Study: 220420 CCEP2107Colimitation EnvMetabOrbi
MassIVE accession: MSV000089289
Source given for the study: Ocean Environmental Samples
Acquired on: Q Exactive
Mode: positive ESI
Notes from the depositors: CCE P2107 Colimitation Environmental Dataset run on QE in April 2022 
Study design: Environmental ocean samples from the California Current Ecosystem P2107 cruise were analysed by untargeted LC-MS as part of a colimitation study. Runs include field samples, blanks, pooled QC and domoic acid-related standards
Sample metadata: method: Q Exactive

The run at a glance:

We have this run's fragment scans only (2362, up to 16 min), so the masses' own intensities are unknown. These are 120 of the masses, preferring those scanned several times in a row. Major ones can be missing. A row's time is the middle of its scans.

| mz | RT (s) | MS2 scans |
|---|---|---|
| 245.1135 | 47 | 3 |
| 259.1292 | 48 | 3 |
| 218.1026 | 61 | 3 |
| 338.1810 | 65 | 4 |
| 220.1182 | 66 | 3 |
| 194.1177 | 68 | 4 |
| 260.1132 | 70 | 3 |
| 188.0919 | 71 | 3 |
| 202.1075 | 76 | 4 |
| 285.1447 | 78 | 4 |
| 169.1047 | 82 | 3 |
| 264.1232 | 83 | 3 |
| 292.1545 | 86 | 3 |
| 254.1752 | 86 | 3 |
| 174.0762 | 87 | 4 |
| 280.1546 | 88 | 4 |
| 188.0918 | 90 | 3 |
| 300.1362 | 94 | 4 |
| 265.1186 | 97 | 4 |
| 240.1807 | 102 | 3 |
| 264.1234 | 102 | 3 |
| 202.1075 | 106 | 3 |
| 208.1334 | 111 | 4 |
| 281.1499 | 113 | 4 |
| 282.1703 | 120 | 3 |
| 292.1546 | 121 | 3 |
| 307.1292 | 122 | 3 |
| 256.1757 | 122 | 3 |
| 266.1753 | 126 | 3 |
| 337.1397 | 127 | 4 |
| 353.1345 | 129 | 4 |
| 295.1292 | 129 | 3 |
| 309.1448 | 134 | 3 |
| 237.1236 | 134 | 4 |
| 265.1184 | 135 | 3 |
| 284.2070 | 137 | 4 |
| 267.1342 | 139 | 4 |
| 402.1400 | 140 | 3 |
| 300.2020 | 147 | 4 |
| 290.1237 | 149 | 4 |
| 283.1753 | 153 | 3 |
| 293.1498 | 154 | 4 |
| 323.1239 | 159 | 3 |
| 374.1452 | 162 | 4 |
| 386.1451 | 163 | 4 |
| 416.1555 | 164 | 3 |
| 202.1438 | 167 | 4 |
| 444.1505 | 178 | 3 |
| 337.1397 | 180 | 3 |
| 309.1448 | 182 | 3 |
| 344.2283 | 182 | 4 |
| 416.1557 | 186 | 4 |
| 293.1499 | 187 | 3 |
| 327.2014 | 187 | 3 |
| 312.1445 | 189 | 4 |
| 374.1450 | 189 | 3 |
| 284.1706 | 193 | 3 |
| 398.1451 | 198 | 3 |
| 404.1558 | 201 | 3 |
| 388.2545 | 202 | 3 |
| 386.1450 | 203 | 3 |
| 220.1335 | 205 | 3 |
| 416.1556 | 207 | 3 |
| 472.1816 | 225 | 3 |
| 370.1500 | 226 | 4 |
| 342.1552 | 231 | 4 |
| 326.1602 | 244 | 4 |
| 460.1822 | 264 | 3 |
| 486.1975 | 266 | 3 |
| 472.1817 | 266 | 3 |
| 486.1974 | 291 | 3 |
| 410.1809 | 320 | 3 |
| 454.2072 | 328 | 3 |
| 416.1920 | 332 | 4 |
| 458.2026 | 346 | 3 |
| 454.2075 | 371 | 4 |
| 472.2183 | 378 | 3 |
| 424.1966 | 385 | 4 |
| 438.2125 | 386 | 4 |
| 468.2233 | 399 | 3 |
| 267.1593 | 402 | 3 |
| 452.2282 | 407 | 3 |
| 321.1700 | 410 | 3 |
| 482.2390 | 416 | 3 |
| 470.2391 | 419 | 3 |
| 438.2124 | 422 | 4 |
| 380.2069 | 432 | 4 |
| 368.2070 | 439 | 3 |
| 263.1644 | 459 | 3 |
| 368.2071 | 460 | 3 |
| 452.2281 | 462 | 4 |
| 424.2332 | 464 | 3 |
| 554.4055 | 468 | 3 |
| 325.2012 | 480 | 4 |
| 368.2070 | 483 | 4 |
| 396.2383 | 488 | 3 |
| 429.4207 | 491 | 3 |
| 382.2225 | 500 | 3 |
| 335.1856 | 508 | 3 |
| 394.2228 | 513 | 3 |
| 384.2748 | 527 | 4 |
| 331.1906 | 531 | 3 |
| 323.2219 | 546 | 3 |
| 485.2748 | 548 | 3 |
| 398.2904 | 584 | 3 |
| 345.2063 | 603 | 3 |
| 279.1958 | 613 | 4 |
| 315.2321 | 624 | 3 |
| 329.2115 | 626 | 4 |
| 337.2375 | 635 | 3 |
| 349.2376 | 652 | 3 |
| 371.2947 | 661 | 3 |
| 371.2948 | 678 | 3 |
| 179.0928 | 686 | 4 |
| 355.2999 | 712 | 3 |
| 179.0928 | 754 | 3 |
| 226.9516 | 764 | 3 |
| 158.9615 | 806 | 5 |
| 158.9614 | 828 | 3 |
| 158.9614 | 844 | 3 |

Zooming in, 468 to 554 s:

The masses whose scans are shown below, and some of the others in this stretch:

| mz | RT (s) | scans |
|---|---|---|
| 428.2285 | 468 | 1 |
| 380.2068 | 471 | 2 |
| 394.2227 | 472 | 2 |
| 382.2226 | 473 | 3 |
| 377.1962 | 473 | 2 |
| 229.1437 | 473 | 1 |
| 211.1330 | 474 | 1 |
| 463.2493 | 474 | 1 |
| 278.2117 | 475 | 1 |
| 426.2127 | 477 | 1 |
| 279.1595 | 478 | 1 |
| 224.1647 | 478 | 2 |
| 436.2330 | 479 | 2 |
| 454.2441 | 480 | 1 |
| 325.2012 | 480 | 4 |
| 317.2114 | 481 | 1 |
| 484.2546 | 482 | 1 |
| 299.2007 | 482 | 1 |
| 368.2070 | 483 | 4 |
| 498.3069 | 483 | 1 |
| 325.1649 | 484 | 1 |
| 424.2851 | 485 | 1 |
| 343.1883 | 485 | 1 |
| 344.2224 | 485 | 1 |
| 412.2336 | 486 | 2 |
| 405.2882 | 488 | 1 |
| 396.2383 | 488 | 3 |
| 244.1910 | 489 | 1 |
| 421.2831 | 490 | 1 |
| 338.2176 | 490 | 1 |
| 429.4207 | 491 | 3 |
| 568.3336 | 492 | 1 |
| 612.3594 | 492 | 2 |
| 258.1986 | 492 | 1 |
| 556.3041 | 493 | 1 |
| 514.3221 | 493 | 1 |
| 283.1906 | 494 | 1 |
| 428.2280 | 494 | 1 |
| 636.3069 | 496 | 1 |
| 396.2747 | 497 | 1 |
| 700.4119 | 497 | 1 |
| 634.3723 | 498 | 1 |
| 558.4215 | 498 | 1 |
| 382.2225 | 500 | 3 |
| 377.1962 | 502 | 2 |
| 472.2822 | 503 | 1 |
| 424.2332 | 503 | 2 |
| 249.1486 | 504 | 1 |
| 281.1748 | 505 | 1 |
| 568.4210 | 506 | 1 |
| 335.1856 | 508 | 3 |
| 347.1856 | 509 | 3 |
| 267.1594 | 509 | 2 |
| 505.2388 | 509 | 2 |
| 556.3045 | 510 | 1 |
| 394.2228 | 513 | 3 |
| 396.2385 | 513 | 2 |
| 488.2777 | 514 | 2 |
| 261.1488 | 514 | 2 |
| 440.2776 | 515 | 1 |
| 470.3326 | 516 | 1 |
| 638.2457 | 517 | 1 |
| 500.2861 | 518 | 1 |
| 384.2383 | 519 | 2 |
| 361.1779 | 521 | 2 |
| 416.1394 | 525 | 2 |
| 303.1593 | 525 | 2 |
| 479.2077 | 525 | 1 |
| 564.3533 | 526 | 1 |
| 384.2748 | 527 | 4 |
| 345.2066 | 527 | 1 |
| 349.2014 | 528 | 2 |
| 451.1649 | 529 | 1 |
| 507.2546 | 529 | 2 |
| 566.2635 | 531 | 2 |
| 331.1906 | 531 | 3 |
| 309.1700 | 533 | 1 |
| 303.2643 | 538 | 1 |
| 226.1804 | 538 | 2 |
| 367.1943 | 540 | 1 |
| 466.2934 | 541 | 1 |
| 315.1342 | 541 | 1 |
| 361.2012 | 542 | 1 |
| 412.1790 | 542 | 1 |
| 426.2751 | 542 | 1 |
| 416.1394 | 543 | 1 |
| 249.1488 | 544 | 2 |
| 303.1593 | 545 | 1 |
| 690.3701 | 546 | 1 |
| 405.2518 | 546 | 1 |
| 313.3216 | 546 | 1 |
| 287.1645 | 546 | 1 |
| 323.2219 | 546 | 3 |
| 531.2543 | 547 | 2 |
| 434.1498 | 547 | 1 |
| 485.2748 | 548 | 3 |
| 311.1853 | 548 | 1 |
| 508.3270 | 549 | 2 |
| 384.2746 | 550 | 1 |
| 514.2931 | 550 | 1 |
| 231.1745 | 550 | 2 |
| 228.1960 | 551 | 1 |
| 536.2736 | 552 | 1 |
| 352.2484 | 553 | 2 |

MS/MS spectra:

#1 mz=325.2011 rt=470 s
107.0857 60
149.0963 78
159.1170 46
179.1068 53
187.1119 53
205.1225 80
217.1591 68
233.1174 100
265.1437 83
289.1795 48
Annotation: Likely formula C18H28O5 ([M+H]+, ion C18H29O5+). Confidence 0.81.
Peak formulas, by exact mass: 107.0857 C8H11+ | 149.0963 C10H13O+ | 159.1170 C12H15+ | 179.1068 C11H15O2+ | 205.1225 C13H17O2+ | 217.1591 C15H21O+ | 265.1437 C15H21O4+ (C3H8O lost) | 289.1795 C18H25O3+ (2 H2O lost)

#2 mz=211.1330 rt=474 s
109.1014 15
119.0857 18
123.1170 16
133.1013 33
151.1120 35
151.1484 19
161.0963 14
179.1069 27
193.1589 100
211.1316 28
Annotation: Composition C12H19O3+; not identified further. Confidence 0.99.
Peak formulas, by exact mass: 109.1014 C8H13+ | 119.0857 C9H11+ (C3H8O3 lost) | 123.1170 C9H15+ (C3H4O3 lost) | 133.1013 C10H13+ (C2H6O3 lost) | 151.1120 C10H15O+ (C2H4O2 lost) | 161.0963 C11H13O+ | 179.1069 C11H15O2+ (CH4O lost) | 211.1316 precursor
Ranked candidates for C12H18O3 [M+H]+: CC=CCC1C(=O)CCC1CC(=O)OC (0.06) | Jasmonic acid, CCC=CCC1C(=O)CCC1CC(=O)O (0.04) | something else (0.90)

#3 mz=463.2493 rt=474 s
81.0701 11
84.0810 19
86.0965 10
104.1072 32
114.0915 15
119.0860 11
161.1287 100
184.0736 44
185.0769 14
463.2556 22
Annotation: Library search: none. Formula: undetermined. Small ions: 161.1287 C7H17N2O2+, 119.0860 C9H11+, 114.0915 C6H12NO+, 104.1072 C5H14NO+, 86.0965 C5H12N+, 84.0810 C5H10N+, 81.0701 C6H9+. Often a marker: 104.1072 (choline), 84.0810 (lysine or pipecolate immonium); isomers are possible.

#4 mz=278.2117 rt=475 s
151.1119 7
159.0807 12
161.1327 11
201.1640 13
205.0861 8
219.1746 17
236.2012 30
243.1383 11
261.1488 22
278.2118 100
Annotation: Likely formula C17H27NO2 ([M+H]+, ion C17H28NO2+). Confidence 0.88.
Peak formulas, by exact mass: 151.1119 C10H15O+ | 161.1327 C12H17+ | 201.1640 C15H21+ (C2H7NO2 lost) | 219.1746 C15H23O+ (C2H5NO lost) | 236.2012 C15H26NO+ (C2H2O lost) | 278.2118 precursor

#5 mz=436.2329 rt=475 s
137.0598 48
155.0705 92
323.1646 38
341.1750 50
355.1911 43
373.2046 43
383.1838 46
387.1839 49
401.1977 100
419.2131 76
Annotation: Likely formula C23H30O7 ([M+NH4]+, ion C23H34NO7+). Confidence 0.96.
Peak formulas, by exact mass: 137.0598 C8H9O2+ | 155.0705 C8H11O3+ | 323.1646 C21H23O3+ | 341.1750 C21H25O4+ | 355.1911 C22H27O4+

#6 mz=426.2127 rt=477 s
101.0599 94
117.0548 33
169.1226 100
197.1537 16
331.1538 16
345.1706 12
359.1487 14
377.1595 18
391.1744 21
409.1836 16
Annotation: Likely formula C21H28O8 ([M+NH4]+, ion C21H32NO8+). Confidence 0.84.
Peak formulas, by exact mass: 101.0599 C5H9O2+ | 117.0548 C5H9O3+ | 169.1226 C10H17O2+ | 197.1537 C12H21O2+ | 331.1538 C19H23O5+ | 345.1706 C20H25O5+ | 359.1487 C20H23O6+ | 377.1595 C20H25O7+

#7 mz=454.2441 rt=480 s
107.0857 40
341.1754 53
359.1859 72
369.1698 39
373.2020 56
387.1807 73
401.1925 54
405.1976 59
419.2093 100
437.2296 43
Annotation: Likely formula C23H32O8 ([M+NH4]+, ion C23H36NO8+). Confidence 0.97. Class: Prenol lipids.
Peak formulas, by exact mass: 107.0857 C8H11+ | 341.1754 C21H25O4+ | 359.1859 C21H27O5+ | 369.1698 C22H25O5+ | 373.2020 C22H29O5+ | 387.1807 C22H27O6+

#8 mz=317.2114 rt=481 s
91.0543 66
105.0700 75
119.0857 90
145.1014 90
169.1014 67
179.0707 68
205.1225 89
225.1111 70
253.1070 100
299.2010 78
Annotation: Likely formula C20H28O3 ([M+H]+, ion C20H29O3+). Confidence 0.76.
Peak formulas, by exact mass: 91.0543 C7H7+ | 105.0700 C8H9+ | 119.0857 C9H11+ | 145.1014 C11H13+ | 169.1014 C13H13+ | 179.0707 C10H11O3+ | 205.1225 C13H17O2+ | 299.2010 C20H27O2+ (H2O lost)

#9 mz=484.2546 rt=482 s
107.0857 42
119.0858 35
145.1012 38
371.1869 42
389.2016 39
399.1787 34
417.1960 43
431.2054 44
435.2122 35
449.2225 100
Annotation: Likely formula C24H34O9 ([M+NH4]+, ion C24H38NO9+). Confidence 0.95.
Peak formulas, by exact mass: 107.0857 C8H11+ | 119.0858 C9H11+ | 145.1012 C11H13+ | 371.1869 C22H27O5+

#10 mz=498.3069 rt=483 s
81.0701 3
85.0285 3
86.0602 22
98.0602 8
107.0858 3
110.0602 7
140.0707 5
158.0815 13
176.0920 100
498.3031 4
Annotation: Ion formula probably C26H44NO8+. Confidence 0.69.
Peak formulas, by exact mass: 86.0602 C4H8NO+ | 98.0602 C5H8NO+ | 110.0602 C6H8NO+ | 140.0707 C7H10NO2+ | 158.0815 C7H12NO3+ | 176.0920 C7H14NO4+ | 498.3031 precursor

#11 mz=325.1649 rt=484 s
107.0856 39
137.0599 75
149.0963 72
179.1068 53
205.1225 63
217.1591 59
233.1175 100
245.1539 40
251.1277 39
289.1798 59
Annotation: Likely formula C17H24O6 ([M+H]+, ion C17H25O6+). Confidence 0.79.
Peak formulas, by exact mass: 107.0856 C8H11+ | 137.0599 C8H9O2+ | 149.0963 C10H13O+ | 179.1068 C11H15O2+ | 205.1225 C13H17O2+ | 217.1591 C15H21O+ | 233.1175 C14H17O3+ (C3H8O3 lost) | 245.1539 C16H21O2+ (CH4O4 lost) | 251.1277 C14H19O4+ (C3H6O2 lost)

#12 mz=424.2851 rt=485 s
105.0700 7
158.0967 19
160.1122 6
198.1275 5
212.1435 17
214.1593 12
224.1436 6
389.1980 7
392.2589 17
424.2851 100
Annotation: Ion formula probably C27H38NO3+. Confidence 0.88.
Peak formulas, by exact mass: 105.0700 C8H9+ | 158.0967 C11H12N+ | 160.1122 C11H14N+ | 198.1275 C14H16N+ | 212.1435 C15H18N+ | 214.1593 C15H20N+ | 224.1436 C16H18N+ | 392.2589 C26H34NO2+ (CH4O lost) | 424.2851 precursor

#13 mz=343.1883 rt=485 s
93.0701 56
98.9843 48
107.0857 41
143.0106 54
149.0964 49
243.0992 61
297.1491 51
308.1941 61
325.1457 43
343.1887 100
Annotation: Likely formula C14H31O7P ([M+H]+, ion C14H32O7P+). This scan alone may not settle the call. Confidence 0.71.
Peak formulas, by exact mass: 93.0701 C7H9+ | 98.9843 H4O4P+ | 107.0857 C8H11+ | 143.0106 C2H8O5P+ | 149.0964 C10H13O+ | 243.0992 C8H20O6P+ | 343.1887 precursor
Ranked candidates for C14H31O7P [M+H]+: bis(2-butoxyethyl) 2-hydroxyethyl phosphate, CCCCOCCOP(=O)(OCCO)OCCOCCCC (0.13) | something else (0.87)

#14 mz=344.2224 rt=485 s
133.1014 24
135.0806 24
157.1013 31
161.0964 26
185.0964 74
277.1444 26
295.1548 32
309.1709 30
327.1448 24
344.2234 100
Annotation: Ion formula probably C21H30NO3+. This scan alone may not settle the call. Confidence 0.89.
Peak formulas, by exact mass: 133.1014 C10H13+ | 135.0806 C9H11O+ | 157.1013 C12H13+ | 161.0964 C11H13O+ | 185.0964 C13H13O+ | 344.2234 precursor

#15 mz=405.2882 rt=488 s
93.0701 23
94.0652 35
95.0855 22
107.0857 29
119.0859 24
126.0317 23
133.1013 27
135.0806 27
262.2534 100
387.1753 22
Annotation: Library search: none. Formula: undetermined. Small ions: 135.0806 C9H11O+, 133.1013 C10H13+, 119.0859 C9H11+, 107.0857 C8H11+, 95.0855 C7H11+, 94.0652 C6H8N+, 93.0701 C7H9+.

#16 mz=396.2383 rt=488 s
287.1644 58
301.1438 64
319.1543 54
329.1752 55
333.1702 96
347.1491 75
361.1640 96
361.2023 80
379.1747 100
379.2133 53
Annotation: Likely formula C21H30O6 ([M+NH4]+, ion C21H34NO6+). Confidence 0.97.
Peak formulas, by exact mass: 287.1644 C18H23O3+ | 301.1438 C18H21O4+ | 319.1543 C18H23O5+ | 329.1752 C20H25O4+ | 333.1702 C19H25O5+ | 361.2023 C21H29O5+ (H2O + NH3 lost)

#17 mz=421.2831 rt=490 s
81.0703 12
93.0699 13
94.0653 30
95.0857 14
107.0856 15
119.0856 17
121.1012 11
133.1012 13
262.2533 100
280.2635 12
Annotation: Ion formula probably C20H42N2O5P+. This scan alone may not settle the call. Confidence 0.69.
Peak formulas, by exact mass: 81.0703 C6H9+ | 93.0699 C7H9+ | 94.0653 C6H8N+ | 95.0857 C7H11+ | 107.0856 C8H11+ | 119.0856 C9H11+ | 121.1012 C9H13+ | 133.1012 C10H13+ | 262.2533 C18H32N+ | 280.2635 C18H34NO+

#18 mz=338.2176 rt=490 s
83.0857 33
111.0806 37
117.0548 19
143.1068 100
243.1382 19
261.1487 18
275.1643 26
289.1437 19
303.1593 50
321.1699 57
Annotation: Likely formula C15H28O7 ([M+NH4]+, ion C15H32NO7+). Much of the strong signal is not assigned to this ion.

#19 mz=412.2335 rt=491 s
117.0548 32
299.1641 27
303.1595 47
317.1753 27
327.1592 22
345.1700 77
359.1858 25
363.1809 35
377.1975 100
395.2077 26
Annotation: Likely formula C21H30O7 ([M+NH4]+, ion C21H34NO7+). Confidence 0.97.
Peak formulas, by exact mass: 117.0548 C5H9O3+ | 299.1641 C19H23O3+ | 303.1595 C18H23O4+ | 317.1753 C19H25O4+ | 327.1592 C20H23O4+ | 345.1700 C20H25O5+ | 359.1858 C21H27O5+ (2 H2O + NH3 lost) | 363.1809 C20H27O6+ | 395.2077 C21H31O7+ (NH3 lost)

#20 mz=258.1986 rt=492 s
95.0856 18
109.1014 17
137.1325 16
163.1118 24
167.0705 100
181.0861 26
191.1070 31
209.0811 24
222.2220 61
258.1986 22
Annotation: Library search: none. Formula: undetermined. Precursor loses HCl to 222.2220. Small ions: 137.1325 C10H17+, 109.1014 C8H13+, 95.0856 C7H11+.

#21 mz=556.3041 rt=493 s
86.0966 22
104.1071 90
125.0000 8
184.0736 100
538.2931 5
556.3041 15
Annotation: Likely formula C28H46NO8P ([M+H]+, ion C28H47NO8P+). Confidence 0.74. Class: Glycerophospholipids.
Peak formulas, by exact mass: 86.0966 C5H12N+ | 104.1071 C5H14NO+ | 125.0000 C2H6O4P+ | 184.0736 C5H15NO4P+ | 538.2931 C28H45NO7P+ (H2O lost) | 556.3041 precursor

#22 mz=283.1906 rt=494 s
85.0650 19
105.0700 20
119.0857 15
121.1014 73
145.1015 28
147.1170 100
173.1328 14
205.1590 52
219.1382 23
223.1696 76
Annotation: Likely formula C16H26O4 ([M+H]+, ion C16H27O4+). Confidence 0.88.
Peak formulas, by exact mass: 85.0650 C5H9O+ | 105.0700 C8H9+ | 119.0857 C9H11+ | 121.1014 C9H13+ | 145.1015 C11H13+ | 147.1170 C11H15+ | 173.1328 C13H17+ | 205.1590 C14H21O+ (C2H6O3 lost) | 219.1382 C14H19O2+ | 223.1696 C14H23O2+ (C2H4O2 lost)

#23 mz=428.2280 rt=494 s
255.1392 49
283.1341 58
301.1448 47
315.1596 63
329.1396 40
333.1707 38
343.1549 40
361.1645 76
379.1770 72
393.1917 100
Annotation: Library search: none. Formula: undetermined. Precursor loses H2O + NH3 to 393.1917.

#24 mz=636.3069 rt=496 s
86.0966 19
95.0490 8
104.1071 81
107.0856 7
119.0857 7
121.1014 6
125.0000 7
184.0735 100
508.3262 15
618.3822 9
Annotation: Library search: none. Formula candidates: C29H52NO10P2+ 0.15. Small ions: 121.1014 C9H13+, 119.0857 C9H11+, 107.0856 C8H11+, 104.1071 C5H14NO+, 95.0490 C6H7O+, 86.0966 C5H12N+. Often a marker: 104.1071 (choline); isomers are possible.

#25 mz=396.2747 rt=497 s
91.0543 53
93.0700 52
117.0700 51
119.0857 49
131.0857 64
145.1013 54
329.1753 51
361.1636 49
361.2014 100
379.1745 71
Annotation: Likely formula C22H34O5 ([M+NH4]+, ion C22H38NO5+). Confidence 0.90.
Peak formulas, by exact mass: 91.0543 C7H7+ | 93.0700 C7H9+ | 117.0700 C9H9+ | 119.0857 C9H11+ | 131.0857 C10H11+ | 145.1013 C11H13+

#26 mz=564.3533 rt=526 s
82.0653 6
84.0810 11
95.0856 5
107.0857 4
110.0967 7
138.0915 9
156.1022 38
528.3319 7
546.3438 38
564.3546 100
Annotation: Composition C31H50NO8+; not identified further. Confidence 0.98.
Peak formulas, by exact mass: 82.0653 C5H8N+ | 84.0810 C5H10N+ | 95.0856 C7H11+ | 107.0857 C8H11+ | 110.0967 C7H12N+ | 138.0915 C8H12NO+ | 156.1022 C8H14NO2+ | 528.3319 C31H46NO6+ (2 H2O lost) | 546.3438 C31H48NO7+ (H2O lost) | 564.3546 precursor

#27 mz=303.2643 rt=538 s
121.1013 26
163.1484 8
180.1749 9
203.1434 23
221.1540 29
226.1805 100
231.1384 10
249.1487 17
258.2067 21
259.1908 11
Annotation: Ion formula probably C16H35N2O3+. Confidence 0.60.
Peak formulas, by exact mass: 121.1013 C9H13+ | 163.1484 C12H19+ | 226.1805 C13H24NO2+ | 258.2067 C14H28NO3+ (C2H7N lost)

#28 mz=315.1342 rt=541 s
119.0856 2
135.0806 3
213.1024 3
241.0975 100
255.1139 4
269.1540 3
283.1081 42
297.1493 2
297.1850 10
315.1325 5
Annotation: Likely formula C17H18N2O4 ([M+H]+, ion C17H19N2O4+). Confidence 0.92.
Peak formulas, by exact mass: 241.0975 C14H13N2O2+ (C3H6O2 lost) | 255.1139 C15H15N2O2+ (C2H4O2 lost) | 283.1081 C16H15N2O3+ (CH4O lost) | 315.1325 precursor

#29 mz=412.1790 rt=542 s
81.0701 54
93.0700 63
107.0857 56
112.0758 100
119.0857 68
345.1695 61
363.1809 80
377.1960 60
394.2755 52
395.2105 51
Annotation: Ion formula probably C20H30NO6S+. This scan alone may not settle the call. Confidence 0.76.
Peak formulas, by exact mass: 81.0701 C6H9+ | 93.0700 C7H9+ | 107.0857 C8H11+ | 112.0758 C6H10NO+ | 119.0857 C9H11+ | 345.1695 C20H25O5+ | 363.1809 C20H27O6+ (H3NS lost)

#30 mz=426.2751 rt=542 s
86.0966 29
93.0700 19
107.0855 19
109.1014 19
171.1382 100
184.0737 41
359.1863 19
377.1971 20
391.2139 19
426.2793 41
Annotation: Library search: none. Formula: undetermined. Small ions: 171.1382 C10H19O2+, 109.1014 C8H13+, 107.0855 C8H11+, 93.0700 C7H9+, 86.0966 C5H12N+.

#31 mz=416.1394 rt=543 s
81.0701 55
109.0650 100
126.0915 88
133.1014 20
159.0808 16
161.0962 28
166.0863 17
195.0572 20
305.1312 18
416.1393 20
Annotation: Ion formula probably C20H28Cl2NO4+. Confidence 0.62.
Peak formulas, by exact mass: 81.0701 C6H9+ | 109.0650 C7H9O+ | 126.0915 C7H12NO+ | 133.1014 C10H13+ | 159.0808 C11H11O+ | 161.0962 C11H13O+ | 166.0863 C9H12NO2+ | 195.0572 C11H12ClO+ | 305.1312 C18H22ClO2+ | 416.1393 precursor

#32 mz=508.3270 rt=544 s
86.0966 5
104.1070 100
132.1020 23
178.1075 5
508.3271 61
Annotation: [M+H]+ of C28H45NO7; probably CCC=CCC=CCC=CCC=CCC=CCC(=O)OCC(O)COC(OCC[N+](C)(C)C)C(=O)[O-] or a near isomer. Confidence 0.71.
Peak formulas, by exact mass: 86.0966 C5H12N+ | 104.1070 C5H14NO+ | 132.1020 C6H14NO2+ | 178.1075 C7H16NO4+ | 508.3271 precursor

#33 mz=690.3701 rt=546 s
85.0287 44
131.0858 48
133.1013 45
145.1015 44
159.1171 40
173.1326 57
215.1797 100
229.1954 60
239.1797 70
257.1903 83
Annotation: Ion formula probably C33H56NO14+.
Peak formulas, by exact mass: 85.0287 C4H5O2+ | 131.0858 C10H11+ | 133.1013 C10H13+ | 145.1015 C11H13+ | 159.1171 C12H15+ | 173.1326 C13H17+ | 215.1797 C16H23+ | 229.1954 C17H25+ | 239.1797 C18H23+ | 257.1903 C18H25O+

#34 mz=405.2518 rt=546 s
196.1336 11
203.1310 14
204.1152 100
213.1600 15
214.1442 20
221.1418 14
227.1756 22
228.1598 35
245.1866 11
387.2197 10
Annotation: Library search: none. Formula candidates: C20H38ClN2O4+ 0.09.

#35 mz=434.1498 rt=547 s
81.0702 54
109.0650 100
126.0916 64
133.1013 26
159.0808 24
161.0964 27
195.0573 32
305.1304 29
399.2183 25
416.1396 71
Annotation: Likely formula C20H29Cl2NO5 ([M+H]+, ion C20H30Cl2NO5+). This scan alone may not settle the call. Confidence 0.84.
Peak formulas, by exact mass: 81.0702 C6H9+ | 109.0650 C7H9O+ | 126.0916 C7H12NO+ | 133.1013 C10H13+ | 159.0808 C11H11O+ | 161.0964 C11H13O+ | 195.0573 C11H12ClO+ | 305.1304 C18H22ClO2+ | 416.1396 C20H28Cl2NO4+ (H2O lost)

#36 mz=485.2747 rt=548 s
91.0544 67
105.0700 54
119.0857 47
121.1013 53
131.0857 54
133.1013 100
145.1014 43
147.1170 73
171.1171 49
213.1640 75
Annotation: Tentatively the lipid MGMG 16:4 (C25H40O9, [M+H]+). Confidence 0.60.
Peak formulas, by exact mass: 91.0544 C7H7+ | 105.0700 C8H9+ | 119.0857 C9H11+ | 121.1013 C9H13+ | 131.0857 C10H11+ | 133.1013 C10H13+ | 145.1014 C11H13+ | 147.1170 C11H15+ | 171.1171 C13H15+ | 213.1640 C16H21+

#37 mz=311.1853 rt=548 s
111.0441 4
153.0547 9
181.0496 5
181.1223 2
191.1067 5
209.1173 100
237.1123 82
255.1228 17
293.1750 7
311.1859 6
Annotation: Likely formula C17H26O5 ([M+H]+, ion C17H27O5+). Confidence 0.83.
Peak formulas, by exact mass: 111.0441 C6H7O2+ | 153.0547 C8H9O3+ | 181.0496 C9H9O4+ | 191.1067 C12H15O2+ | 209.1173 C12H17O3+ | 237.1123 C13H17O4+ (C4H10O lost) | 255.1228 C13H19O5+ (C4H8 lost) | 293.1750 C17H25O4+ (H2O lost) | 311.1859 precursor

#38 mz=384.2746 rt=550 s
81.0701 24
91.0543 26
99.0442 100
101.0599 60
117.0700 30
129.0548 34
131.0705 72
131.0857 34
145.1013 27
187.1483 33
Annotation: Likely the lipid FA 20:4;O3 methyl ester (C21H34O5, [M+NH4]+). Confidence 0.71.
Peak formulas, by exact mass: 81.0701 C6H9+ | 91.0543 C7H7+ | 99.0442 C5H7O2+ | 101.0599 C5H9O2+ | 117.0700 C9H9+ | 129.0548 C6H9O3+ | 131.0705 C6H11O3+ | 131.0857 C10H11+ | 145.1013 C11H13+ | 187.1483 C14H19+

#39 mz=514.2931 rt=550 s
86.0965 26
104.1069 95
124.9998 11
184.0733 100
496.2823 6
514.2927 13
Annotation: LPC 18:5, C26H44NO7P, [M+H]+; lysophosphatidylcholine by its class-specific fragments.
Peak formulas, by exact mass: 86.0965 C5H12N+ | 104.1069 C5H14NO+ | 124.9998 C2H6O4P+ | 184.0733 C5H15NO4P+ | 496.2823 C26H43NO6P+ (H2O lost) | 514.2927 precursor

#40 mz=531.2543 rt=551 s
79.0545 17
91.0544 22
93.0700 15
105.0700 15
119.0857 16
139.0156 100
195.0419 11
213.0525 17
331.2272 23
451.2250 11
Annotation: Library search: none. Formula candidates: C26H44O7PS+ 0.10. Small ions: 119.0857 C9H11+, 105.0700 C8H9+, 93.0700 C7H9+, 91.0544 C7H7+, 79.0545 C6H7+. Often a marker: 91.0544 (benzyl or tropylium); isomers are possible.

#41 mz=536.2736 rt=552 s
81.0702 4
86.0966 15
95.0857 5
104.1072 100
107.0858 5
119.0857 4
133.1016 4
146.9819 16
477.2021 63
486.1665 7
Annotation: Appears at about the same time as scan 39, and together they fit one molecule, C26H44NO7P, as [M+H]+ there and [M+Na]+ here. Tentatively the lipid LPC 18:5 (C26H44NO7P, [M+Na]+). Confidence 0.53.
Peak formulas, by exact mass: 86.0966 C5H12N+ | 95.0857 C7H11+ | 104.1072 C5H14NO+ | 107.0858 C8H11+ | 119.0857 C9H11+ | 146.9819 C2H5NaO4P+ | 477.2021 C23H35NaO7P+ (C3H9N lost)

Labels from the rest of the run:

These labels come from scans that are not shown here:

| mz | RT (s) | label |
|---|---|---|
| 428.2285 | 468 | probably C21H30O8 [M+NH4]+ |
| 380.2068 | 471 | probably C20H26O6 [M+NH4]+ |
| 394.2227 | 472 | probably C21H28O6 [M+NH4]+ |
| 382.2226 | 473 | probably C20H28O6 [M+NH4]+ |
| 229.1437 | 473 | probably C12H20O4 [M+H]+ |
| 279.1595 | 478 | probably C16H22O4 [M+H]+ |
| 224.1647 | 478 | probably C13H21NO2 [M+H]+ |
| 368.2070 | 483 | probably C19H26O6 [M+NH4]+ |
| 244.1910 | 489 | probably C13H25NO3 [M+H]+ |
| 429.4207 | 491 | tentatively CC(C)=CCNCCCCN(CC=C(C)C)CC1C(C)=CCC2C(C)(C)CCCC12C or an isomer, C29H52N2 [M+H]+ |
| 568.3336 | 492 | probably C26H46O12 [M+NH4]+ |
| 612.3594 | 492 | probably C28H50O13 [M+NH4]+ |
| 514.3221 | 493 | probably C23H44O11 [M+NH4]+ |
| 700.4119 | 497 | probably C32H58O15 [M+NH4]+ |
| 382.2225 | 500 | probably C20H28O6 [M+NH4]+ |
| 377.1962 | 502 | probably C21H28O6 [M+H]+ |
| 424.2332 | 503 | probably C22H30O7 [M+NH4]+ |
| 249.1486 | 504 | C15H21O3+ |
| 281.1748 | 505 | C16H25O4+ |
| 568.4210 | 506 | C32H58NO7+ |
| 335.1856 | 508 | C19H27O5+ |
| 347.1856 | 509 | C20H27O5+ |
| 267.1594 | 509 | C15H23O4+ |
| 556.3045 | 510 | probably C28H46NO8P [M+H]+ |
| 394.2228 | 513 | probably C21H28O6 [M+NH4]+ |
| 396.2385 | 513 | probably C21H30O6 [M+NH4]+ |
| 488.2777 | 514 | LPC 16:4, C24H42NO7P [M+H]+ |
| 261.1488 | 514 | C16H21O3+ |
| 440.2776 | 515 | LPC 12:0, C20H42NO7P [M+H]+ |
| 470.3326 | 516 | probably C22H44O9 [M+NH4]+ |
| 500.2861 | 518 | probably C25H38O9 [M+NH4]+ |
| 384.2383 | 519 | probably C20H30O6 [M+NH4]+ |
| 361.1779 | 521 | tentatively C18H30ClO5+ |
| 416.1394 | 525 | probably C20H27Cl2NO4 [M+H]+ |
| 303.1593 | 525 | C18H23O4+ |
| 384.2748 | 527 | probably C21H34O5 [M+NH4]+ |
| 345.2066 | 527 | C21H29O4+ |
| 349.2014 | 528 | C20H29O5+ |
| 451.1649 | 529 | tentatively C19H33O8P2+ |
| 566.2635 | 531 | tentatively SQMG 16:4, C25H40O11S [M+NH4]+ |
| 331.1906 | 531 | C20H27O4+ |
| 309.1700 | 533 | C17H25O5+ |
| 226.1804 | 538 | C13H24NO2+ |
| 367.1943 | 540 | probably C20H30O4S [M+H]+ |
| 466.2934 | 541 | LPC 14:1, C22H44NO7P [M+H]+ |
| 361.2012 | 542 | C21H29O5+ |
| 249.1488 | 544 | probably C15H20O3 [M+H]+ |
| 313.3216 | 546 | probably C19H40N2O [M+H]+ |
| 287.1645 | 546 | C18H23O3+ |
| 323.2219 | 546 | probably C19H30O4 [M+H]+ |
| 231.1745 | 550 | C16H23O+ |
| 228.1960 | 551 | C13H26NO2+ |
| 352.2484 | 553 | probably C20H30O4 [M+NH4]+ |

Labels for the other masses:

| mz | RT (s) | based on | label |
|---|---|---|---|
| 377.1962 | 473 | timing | probably [M+H]+ of the molecule that gives 394.2227 (C21H28O6) |
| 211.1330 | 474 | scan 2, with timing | probably [M+H-H2O]+ of the molecule that gives 229.1437 (C12H20O4) |
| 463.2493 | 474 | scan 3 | unlabelled |
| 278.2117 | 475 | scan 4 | probably C17H27NO2 [M+H]+ |
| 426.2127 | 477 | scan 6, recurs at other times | probably C21H28O8 [M+NH4]+ (perhaps background, or a peak's tail) |
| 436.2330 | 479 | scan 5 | probably C23H30O7 [M+NH4]+ |
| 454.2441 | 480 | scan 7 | probably C23H32O8 [M+NH4]+ |
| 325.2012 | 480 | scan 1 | probably C18H28O5 [M+H]+ |
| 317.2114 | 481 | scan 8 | probably C20H28O3 [M+H]+ |
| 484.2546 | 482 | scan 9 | probably C24H34O9 [M+NH4]+ |
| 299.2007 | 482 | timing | probably [M+H-H2O]+ of the molecule that gives 317.2114 (C20H28O3) |
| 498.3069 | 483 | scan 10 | tentatively C26H44NO8+ |
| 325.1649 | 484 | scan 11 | probably C17H24O6 [M+H]+ |
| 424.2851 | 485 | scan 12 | tentatively C27H38NO3+ |
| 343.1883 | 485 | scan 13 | probably C14H31O7P [M+H]+ |
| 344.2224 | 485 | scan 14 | tentatively C21H30NO3+ |
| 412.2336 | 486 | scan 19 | probably C21H30O7 [M+NH4]+ |
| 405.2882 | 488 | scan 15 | unlabelled |
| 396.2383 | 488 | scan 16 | probably C21H30O6 [M+NH4]+ |
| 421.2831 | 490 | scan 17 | tentatively C20H42N2O5P+ |
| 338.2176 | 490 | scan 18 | probably C15H28O7 [M+NH4]+ (the spectrum may be mixed) |
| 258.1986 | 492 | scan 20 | unlabelled |
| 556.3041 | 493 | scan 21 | probably C28H46NO8P [M+H]+ |
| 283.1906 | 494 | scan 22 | probably C16H26O4 [M+H]+ |
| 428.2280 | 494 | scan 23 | unlabelled |
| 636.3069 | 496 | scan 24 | unlabelled |
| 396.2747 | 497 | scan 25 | probably C22H34O5 [M+NH4]+ |
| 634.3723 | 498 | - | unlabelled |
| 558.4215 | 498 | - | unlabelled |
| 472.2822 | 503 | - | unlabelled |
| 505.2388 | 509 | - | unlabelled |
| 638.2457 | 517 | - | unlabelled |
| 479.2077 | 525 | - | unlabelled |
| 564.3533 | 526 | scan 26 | C31H50NO8+ |
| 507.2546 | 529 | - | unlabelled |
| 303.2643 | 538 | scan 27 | tentatively C16H35N2O3+ |
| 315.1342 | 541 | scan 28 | probably C17H18N2O4 [M+H]+ |
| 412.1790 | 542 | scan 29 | tentatively C20H30NO6S+ |
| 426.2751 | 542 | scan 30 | unlabelled |
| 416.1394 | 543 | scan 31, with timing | probably [M+H-H2O]+ of the molecule that gives 434.1498 (C20H29Cl2NO5) |
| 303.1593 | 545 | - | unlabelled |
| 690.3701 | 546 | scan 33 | tentatively C33H56NO14+ |
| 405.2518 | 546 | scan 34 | unlabelled |
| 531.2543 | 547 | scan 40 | unlabelled |
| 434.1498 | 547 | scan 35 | probably C20H29Cl2NO5 [M+H]+ |
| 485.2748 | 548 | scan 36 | tentatively MGMG 16:4, C25H40O9 [M+H]+ |
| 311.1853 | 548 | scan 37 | probably C17H26O5 [M+H]+ |
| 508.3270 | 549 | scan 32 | likely CCC=CCC=CCC=CCC=CCC=CCC(=O)OCC(O)COC(OCC[N+](C)(C)C)C(=O)[O-] or an isomer, C28H45NO7 [M+H]+ |
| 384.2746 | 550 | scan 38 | likely FA 20:4;O3 methyl ester, C21H34O5 [M+NH4]+ |
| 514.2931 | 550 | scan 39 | LPC 18:5, C26H44NO7P [M+H]+ |
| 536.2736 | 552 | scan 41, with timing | probably [M+Na]+ of the molecule that gives 514.2931 (LPC 18:5) |

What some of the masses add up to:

- At 472 s, 2 masses probably come from one molecule, C21H28O6: 394.2227 [M+NH4]+ and 377.1962 [M+H]+.
- At 473 s, 2 masses probably come from one molecule, C12H20O4: 229.1437 [M+H]+ and 211.1330 [M+H-H2O]+.
- At 481 s, 2 masses probably come from one molecule, C20H28O3: 317.2114 [M+H]+ and 299.2007 [M+H-H2O]+.
- At 547 s, 2 masses probably come from one molecule, C20H29Cl2NO5: 434.1498 [M+H]+ and 416.1394 [M+H-H2O]+.
- At 550 s, 2 masses probably come from one molecule, LPC 18:5 (C26H44NO7P): 514.2931 [M+H]+ and 536.2736 [M+Na]+.